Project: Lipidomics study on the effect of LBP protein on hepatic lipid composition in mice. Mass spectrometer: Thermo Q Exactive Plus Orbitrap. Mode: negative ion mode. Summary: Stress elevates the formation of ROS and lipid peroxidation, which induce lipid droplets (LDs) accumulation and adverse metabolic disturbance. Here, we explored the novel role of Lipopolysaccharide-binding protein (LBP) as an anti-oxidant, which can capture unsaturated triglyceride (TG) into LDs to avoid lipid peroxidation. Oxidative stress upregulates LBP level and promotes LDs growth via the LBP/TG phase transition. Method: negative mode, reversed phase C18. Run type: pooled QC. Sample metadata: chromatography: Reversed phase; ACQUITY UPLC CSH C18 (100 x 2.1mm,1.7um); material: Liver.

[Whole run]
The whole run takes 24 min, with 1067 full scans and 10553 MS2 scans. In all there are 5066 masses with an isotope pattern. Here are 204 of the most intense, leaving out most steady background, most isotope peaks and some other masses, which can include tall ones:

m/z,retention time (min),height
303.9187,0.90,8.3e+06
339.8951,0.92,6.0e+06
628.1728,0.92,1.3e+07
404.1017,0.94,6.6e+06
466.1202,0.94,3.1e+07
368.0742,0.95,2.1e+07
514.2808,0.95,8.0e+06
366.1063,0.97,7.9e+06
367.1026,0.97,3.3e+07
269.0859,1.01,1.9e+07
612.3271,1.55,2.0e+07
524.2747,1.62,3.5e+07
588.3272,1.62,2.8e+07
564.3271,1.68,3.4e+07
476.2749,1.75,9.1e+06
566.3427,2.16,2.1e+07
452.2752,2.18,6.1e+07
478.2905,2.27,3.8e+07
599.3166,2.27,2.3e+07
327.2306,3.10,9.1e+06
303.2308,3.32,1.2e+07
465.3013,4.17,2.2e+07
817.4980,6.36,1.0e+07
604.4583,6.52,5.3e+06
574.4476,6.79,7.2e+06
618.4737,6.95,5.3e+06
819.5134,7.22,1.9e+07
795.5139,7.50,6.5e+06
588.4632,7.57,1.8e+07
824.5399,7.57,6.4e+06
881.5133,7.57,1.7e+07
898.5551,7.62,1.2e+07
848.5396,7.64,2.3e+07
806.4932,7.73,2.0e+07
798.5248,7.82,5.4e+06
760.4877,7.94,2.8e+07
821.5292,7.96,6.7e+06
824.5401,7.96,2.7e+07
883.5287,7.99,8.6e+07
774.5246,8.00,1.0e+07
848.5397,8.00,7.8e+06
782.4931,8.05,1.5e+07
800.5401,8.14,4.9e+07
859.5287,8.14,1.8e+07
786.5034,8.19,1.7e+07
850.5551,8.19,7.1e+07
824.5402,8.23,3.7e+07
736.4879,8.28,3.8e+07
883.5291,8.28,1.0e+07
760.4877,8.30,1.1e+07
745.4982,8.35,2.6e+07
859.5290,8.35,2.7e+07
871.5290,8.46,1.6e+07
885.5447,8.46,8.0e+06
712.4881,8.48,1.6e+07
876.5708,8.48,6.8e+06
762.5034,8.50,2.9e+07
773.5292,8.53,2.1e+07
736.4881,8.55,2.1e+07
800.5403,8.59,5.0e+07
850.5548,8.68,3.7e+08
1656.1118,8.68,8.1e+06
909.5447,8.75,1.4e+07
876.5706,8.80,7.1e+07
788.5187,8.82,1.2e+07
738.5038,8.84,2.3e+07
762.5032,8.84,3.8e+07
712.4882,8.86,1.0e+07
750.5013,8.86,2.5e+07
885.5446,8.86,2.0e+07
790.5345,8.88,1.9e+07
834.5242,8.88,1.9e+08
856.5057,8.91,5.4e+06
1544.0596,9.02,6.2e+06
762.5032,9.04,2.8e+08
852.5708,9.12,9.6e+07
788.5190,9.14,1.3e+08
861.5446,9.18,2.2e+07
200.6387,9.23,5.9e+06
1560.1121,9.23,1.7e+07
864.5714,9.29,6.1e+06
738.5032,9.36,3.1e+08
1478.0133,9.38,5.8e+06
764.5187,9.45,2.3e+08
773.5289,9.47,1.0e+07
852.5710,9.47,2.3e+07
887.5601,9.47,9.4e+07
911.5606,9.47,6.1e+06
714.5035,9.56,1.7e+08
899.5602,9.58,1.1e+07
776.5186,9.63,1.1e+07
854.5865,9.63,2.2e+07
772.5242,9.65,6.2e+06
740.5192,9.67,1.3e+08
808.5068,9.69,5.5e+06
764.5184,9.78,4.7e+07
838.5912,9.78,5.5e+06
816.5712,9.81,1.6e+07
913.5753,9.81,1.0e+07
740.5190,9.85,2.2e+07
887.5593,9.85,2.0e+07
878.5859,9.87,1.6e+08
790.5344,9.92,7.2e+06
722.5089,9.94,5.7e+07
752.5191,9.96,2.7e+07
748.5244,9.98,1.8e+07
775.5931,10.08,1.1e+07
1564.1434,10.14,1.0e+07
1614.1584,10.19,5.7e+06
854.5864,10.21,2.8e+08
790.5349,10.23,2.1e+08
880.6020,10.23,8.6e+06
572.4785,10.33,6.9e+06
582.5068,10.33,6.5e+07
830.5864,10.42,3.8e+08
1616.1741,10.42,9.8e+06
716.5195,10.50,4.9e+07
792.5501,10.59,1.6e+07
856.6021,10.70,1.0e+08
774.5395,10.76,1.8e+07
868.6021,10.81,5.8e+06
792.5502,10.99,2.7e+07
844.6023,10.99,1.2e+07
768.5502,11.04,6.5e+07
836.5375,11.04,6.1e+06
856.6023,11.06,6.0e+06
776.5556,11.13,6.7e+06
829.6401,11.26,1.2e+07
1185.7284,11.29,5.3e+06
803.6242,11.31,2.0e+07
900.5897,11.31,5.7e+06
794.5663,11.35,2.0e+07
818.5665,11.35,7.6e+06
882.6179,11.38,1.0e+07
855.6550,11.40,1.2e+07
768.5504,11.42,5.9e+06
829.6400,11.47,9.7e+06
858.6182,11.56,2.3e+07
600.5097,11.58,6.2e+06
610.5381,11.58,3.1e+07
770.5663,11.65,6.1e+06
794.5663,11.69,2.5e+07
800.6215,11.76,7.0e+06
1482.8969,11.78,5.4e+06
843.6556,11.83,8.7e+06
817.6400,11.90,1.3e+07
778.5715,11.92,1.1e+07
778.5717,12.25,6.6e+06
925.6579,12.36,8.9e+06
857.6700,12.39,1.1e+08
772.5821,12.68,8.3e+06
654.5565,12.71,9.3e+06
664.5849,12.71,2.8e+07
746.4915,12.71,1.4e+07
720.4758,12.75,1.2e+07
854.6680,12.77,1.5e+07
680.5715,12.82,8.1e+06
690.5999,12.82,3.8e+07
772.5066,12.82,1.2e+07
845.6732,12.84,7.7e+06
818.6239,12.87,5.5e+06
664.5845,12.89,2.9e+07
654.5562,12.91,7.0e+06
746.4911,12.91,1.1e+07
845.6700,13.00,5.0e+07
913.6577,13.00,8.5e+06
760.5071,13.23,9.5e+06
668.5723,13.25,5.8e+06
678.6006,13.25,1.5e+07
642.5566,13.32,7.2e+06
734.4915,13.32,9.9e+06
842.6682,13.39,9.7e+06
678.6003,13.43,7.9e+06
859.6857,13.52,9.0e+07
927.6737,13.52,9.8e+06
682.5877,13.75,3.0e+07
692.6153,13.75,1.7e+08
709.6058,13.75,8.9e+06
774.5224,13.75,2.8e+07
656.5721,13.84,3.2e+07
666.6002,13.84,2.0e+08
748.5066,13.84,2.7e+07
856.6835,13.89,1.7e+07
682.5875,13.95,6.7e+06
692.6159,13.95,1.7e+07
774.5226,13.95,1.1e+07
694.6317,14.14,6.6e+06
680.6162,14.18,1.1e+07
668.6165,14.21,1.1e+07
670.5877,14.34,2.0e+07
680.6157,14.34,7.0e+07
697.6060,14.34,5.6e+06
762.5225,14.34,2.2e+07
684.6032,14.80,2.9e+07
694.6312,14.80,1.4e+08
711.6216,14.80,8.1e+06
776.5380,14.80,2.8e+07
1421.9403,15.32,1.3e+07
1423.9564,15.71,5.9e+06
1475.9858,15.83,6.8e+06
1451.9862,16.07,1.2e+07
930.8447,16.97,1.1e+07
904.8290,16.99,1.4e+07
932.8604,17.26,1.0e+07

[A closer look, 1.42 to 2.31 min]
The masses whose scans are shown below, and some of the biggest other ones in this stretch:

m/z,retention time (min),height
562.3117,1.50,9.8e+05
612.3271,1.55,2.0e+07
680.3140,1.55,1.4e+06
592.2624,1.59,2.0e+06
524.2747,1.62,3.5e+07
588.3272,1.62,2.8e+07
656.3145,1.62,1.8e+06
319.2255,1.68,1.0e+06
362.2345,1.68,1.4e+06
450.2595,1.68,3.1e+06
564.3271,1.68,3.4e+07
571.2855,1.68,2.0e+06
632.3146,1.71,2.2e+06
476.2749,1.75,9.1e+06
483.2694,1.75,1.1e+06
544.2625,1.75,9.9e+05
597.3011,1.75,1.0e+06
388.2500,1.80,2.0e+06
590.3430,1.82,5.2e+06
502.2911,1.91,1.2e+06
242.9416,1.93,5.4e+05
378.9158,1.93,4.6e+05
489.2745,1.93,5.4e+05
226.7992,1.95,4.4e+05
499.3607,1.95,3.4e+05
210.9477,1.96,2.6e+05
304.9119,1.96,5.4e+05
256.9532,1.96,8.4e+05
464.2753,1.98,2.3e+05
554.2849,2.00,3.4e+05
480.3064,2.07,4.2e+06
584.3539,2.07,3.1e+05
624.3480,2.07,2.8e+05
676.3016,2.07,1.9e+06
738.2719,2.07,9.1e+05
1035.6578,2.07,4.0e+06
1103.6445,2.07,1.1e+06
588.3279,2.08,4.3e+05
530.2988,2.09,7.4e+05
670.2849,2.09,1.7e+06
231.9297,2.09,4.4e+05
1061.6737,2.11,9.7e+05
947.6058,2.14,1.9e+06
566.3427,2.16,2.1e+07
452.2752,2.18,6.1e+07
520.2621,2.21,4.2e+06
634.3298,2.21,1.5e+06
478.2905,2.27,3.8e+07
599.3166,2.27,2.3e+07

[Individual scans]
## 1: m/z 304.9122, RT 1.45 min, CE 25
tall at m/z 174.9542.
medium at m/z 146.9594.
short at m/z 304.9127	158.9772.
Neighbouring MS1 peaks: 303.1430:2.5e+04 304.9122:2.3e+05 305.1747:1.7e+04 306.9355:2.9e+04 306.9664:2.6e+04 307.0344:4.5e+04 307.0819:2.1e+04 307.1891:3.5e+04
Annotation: Reads as inorganic or metal-containing ion. A better scan would help confirm this.

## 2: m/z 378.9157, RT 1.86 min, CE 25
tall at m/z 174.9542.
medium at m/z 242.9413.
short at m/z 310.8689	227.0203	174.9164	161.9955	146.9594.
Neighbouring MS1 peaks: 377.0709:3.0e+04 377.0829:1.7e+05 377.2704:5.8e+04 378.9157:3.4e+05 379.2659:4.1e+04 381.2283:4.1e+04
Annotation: Reads as inorganic or metal-containing ion.

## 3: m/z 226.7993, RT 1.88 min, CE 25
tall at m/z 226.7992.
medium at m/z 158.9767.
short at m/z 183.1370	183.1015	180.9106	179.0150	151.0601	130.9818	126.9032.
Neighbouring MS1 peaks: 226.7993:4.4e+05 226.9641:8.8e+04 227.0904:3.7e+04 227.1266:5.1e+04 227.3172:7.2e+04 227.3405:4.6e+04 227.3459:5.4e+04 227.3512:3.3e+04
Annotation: Reads as inorganic or metal-containing ion.

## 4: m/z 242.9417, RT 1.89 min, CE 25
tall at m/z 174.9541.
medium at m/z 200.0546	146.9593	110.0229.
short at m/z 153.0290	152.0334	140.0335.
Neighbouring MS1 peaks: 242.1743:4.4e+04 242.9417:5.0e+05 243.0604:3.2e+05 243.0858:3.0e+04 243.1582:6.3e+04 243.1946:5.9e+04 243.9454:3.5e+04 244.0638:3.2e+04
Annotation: Reads as inorganic or metal-containing ion.

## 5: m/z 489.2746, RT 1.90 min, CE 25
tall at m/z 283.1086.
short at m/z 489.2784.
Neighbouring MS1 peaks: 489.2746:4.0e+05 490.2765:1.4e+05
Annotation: Ion formula probably C28H42O5P-.
Annotated peaks: 283.1086: C14H20O4P-; 489.2784: C28H42O5P- (precursor)

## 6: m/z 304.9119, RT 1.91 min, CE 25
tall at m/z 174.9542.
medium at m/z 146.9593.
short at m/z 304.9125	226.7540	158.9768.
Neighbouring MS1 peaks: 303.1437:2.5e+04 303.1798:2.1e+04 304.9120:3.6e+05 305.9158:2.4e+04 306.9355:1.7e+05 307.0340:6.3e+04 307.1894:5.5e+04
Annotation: Reads as inorganic or metal-containing ion. A better scan would help confirm this.

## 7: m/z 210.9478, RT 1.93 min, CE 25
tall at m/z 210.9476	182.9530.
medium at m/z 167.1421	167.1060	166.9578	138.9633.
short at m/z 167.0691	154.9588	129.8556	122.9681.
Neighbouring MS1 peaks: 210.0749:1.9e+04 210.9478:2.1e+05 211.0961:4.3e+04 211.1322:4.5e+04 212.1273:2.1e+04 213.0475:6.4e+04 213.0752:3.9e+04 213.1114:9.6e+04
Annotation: Reads as inorganic or metal-containing ion.

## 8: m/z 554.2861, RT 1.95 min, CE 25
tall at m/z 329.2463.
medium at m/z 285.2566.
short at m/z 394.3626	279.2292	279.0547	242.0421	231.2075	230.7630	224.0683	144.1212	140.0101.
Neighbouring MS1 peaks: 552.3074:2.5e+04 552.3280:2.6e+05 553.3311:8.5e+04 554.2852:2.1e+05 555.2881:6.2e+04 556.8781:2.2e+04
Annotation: Ion formula probably C28H45NO8P-.
Annotated peaks: 140.0101: C2H7NO4P-; 242.0421: C6H13NO7P-; 285.2566: C21H33-; 329.2463: C22H33O2-

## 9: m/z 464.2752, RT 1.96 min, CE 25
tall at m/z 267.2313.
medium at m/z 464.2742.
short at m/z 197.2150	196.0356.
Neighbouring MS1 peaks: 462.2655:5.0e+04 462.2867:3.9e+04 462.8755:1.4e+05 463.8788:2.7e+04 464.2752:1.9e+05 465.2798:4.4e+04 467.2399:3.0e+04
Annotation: Likely the lipid LPE 17:1 (C22H44NO7P, [M-H]-).
Annotated peaks: 196.0356: C5H11NO5P-; 267.2313: C17H31O2-; 464.2742: C22H43NO7P- (precursor)

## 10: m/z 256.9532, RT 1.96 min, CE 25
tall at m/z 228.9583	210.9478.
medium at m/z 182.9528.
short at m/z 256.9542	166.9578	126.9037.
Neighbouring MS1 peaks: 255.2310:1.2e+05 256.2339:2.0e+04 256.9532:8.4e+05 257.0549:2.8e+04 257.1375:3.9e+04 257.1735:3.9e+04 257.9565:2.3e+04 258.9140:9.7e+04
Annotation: Reads as inorganic or metal-containing ion.

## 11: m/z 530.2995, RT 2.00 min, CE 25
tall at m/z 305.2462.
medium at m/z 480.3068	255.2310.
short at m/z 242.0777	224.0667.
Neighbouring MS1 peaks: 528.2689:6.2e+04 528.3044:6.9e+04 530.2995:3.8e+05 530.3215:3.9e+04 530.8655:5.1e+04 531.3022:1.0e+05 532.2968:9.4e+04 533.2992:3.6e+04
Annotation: Likely the lipid LPC 16:0 (C24H50NO7P, [M+Cl]-).
Annotated peaks: 224.0667: C7H15NO5P-; 255.2310: C16H31O2-

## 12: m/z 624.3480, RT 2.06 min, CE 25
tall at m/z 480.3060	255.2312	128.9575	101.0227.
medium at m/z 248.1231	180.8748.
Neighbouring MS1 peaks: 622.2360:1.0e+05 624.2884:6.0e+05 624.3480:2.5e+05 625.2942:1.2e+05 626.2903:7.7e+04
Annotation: Ion formula probably C29H55NO11P-. The spectrum may be mixed.
Annotated peaks: 101.0227: C4H5O3-; 255.2312: C16H31O2-; 480.3060: C23H47NO7P-

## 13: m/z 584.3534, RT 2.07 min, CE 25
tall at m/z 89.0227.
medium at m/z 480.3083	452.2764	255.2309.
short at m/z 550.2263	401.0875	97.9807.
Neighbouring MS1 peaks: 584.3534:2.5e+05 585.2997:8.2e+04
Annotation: Ion formula probably C27H55NO10P-. This ion alone may not settle the call. Some main peaks are unassigned, so the spectrum may be mixed.

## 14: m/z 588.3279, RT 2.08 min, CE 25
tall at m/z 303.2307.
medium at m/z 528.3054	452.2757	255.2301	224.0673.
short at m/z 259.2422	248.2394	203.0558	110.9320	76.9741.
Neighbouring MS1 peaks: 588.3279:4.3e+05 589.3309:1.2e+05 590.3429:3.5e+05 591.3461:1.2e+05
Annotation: Fragments are those of a lysophosphatidylcholine. Mass fits LPC 20:4, C28H50NO7P, as [M+HCOO]-.
Annotated peaks: 224.0673: C7H15NO5P-; 255.2301: C16H31O2-; 303.2307: C20H31O2-; 452.2757: C21H43NO7P-; 528.3054: C27H47NO7P- (C2H4O2 lost)

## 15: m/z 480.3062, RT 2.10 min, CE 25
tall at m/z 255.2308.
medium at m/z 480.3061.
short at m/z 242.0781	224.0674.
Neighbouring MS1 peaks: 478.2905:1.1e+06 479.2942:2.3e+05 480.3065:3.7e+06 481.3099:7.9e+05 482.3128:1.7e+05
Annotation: Likely formula C23H48NO7P ([M-H]-, ion C23H47NO7P-). Likely class: Glycerophospholipids.
Annotated peaks: 224.0674: C7H15NO5P-; 255.2308: C16H31O2-; 480.3061: C23H47NO7P- (precursor)

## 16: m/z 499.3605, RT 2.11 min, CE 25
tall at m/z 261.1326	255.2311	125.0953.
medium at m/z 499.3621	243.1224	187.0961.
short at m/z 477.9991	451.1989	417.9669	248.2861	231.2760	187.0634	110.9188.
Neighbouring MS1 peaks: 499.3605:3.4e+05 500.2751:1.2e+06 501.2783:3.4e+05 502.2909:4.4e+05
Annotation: Composition C28H51O7-; not identified further.
Annotated peaks: 125.0953: C8H13O-; 187.0961: C9H15O4-; 243.1224: C12H19O5-; 255.2311: C16H31O2-; 261.1326: C12H21O6-; 499.3621: C28H51O7- (precursor)

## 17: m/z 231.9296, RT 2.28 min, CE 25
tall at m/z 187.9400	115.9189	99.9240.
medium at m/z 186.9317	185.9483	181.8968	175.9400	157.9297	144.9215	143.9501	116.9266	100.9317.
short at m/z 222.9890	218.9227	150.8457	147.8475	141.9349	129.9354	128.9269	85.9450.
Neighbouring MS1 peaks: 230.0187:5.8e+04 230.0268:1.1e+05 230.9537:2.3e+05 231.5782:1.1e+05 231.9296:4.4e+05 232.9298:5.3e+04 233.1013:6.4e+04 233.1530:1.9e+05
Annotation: Reads as inorganic or metal-containing ion.

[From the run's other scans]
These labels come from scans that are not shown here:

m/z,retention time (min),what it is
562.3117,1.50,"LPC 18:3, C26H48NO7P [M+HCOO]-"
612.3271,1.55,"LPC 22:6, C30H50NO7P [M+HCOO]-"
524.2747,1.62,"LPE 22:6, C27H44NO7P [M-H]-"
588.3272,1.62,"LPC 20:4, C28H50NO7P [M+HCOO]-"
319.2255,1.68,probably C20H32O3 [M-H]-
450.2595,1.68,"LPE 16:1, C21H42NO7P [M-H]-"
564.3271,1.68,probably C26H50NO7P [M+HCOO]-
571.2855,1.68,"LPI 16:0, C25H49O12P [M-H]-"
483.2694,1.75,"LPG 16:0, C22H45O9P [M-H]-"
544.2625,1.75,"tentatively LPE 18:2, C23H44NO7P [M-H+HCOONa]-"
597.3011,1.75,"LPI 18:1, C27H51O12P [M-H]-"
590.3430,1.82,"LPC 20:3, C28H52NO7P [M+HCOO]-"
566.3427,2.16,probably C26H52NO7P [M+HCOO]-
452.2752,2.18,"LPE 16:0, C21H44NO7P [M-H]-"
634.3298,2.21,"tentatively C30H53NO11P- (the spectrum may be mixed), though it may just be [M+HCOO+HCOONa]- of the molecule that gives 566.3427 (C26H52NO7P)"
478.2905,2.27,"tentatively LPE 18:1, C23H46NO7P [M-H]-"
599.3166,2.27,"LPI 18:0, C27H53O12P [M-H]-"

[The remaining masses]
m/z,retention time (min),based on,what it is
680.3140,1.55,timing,probably [M+HCOO+HCOONa]- of the molecule that gives 612.3271 (LPC 22:6)
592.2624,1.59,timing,probably [M-H+HCOONa]- of the molecule that gives 524.2747 (LPE 22:6)
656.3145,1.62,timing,probably [M+HCOO+HCOONa]- of the molecule that gives 588.3272 (LPC 20:4)
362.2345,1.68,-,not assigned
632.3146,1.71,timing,probably [M+HCOO+HCOONa]- of the molecule that gives 564.3271 (C26H50NO7P)
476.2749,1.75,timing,probably [M-H]- of the molecule that gives 544.2625 (tentatively LPE 18:2)
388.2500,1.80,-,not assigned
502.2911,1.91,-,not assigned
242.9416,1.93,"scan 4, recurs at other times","probably an inorganic or metal-containing ion (perhaps background, or a peak's tail)"
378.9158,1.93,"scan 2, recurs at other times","probably an inorganic or metal-containing ion (perhaps background, or a peak's tail)"
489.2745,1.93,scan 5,tentatively C28H42O5P-
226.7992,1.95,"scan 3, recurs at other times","probably an inorganic or metal-containing ion (perhaps background, or a peak's tail)"
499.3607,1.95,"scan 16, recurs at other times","C28H51O7- (perhaps background, or a peak's tail)"
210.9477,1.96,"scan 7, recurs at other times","probably an inorganic or metal-containing ion (perhaps background, or a peak's tail)"
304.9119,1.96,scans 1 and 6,probably an inorganic or metal-containing ion
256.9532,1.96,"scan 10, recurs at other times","probably an inorganic or metal-containing ion (perhaps background, or a peak's tail)"
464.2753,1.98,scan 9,"likely LPE 17:1, C22H44NO7P [M-H]-, often an added standard"
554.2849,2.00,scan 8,tentatively C28H45NO8P-
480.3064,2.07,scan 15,probably C23H48NO7P [M-H]-
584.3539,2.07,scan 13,tentatively C27H55NO10P- (the spectrum may be mixed)
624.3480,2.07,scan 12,tentatively C29H55NO11P- (the spectrum may be mixed)
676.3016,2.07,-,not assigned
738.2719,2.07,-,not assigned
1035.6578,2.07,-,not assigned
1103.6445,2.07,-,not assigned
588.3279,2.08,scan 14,"LPC 20:4, C28H50NO7P [M+HCOO]-"
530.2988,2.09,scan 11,"likely LPC 16:0, C24H50NO7P [M+Cl]-"
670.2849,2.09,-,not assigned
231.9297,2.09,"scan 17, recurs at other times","probably an inorganic or metal-containing ion (perhaps background, or a peak's tail)"
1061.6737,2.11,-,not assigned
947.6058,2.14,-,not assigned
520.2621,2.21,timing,probably [M-H+HCOONa]- of the molecule that gives 452.2752 (LPE 16:0)

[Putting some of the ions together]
- At 1.55 min, 2 masses probably come from one molecule, LPC 22:6 (C30H50NO7P): 612.3271 [M+HCOO]- and 680.3140 [M+HCOO+HCOONa]-.
- At 1.62 min, 2 masses probably come from one molecule, LPE 22:6 (C27H44NO7P): 524.2747 [M-H]- and 592.2624 [M-H+HCOONa]-.
- At 1.62 min, 2 masses probably come from one molecule, LPC 20:4 (C28H50NO7P): 588.3272 [M+HCOO]- and 656.3145 [M+HCOO+HCOONa]-.
- At 1.68 min, 2 masses probably come from one molecule, C26H50NO7P: 564.3271 [M+HCOO]- and 632.3146 [M+HCOO+HCOONa]-.
- At 1.75 min, 2 masses probably come from one molecule, tentatively LPE 18:2 (C23H44NO7P): 544.2625 [M-H+HCOONa]- and 476.2749 [M-H]-.
- At 2.18 min, 2 masses probably come from one molecule, LPE 16:0 (C21H44NO7P): 452.2752 [M-H]- and 520.2621 [M-H+HCOONa]-.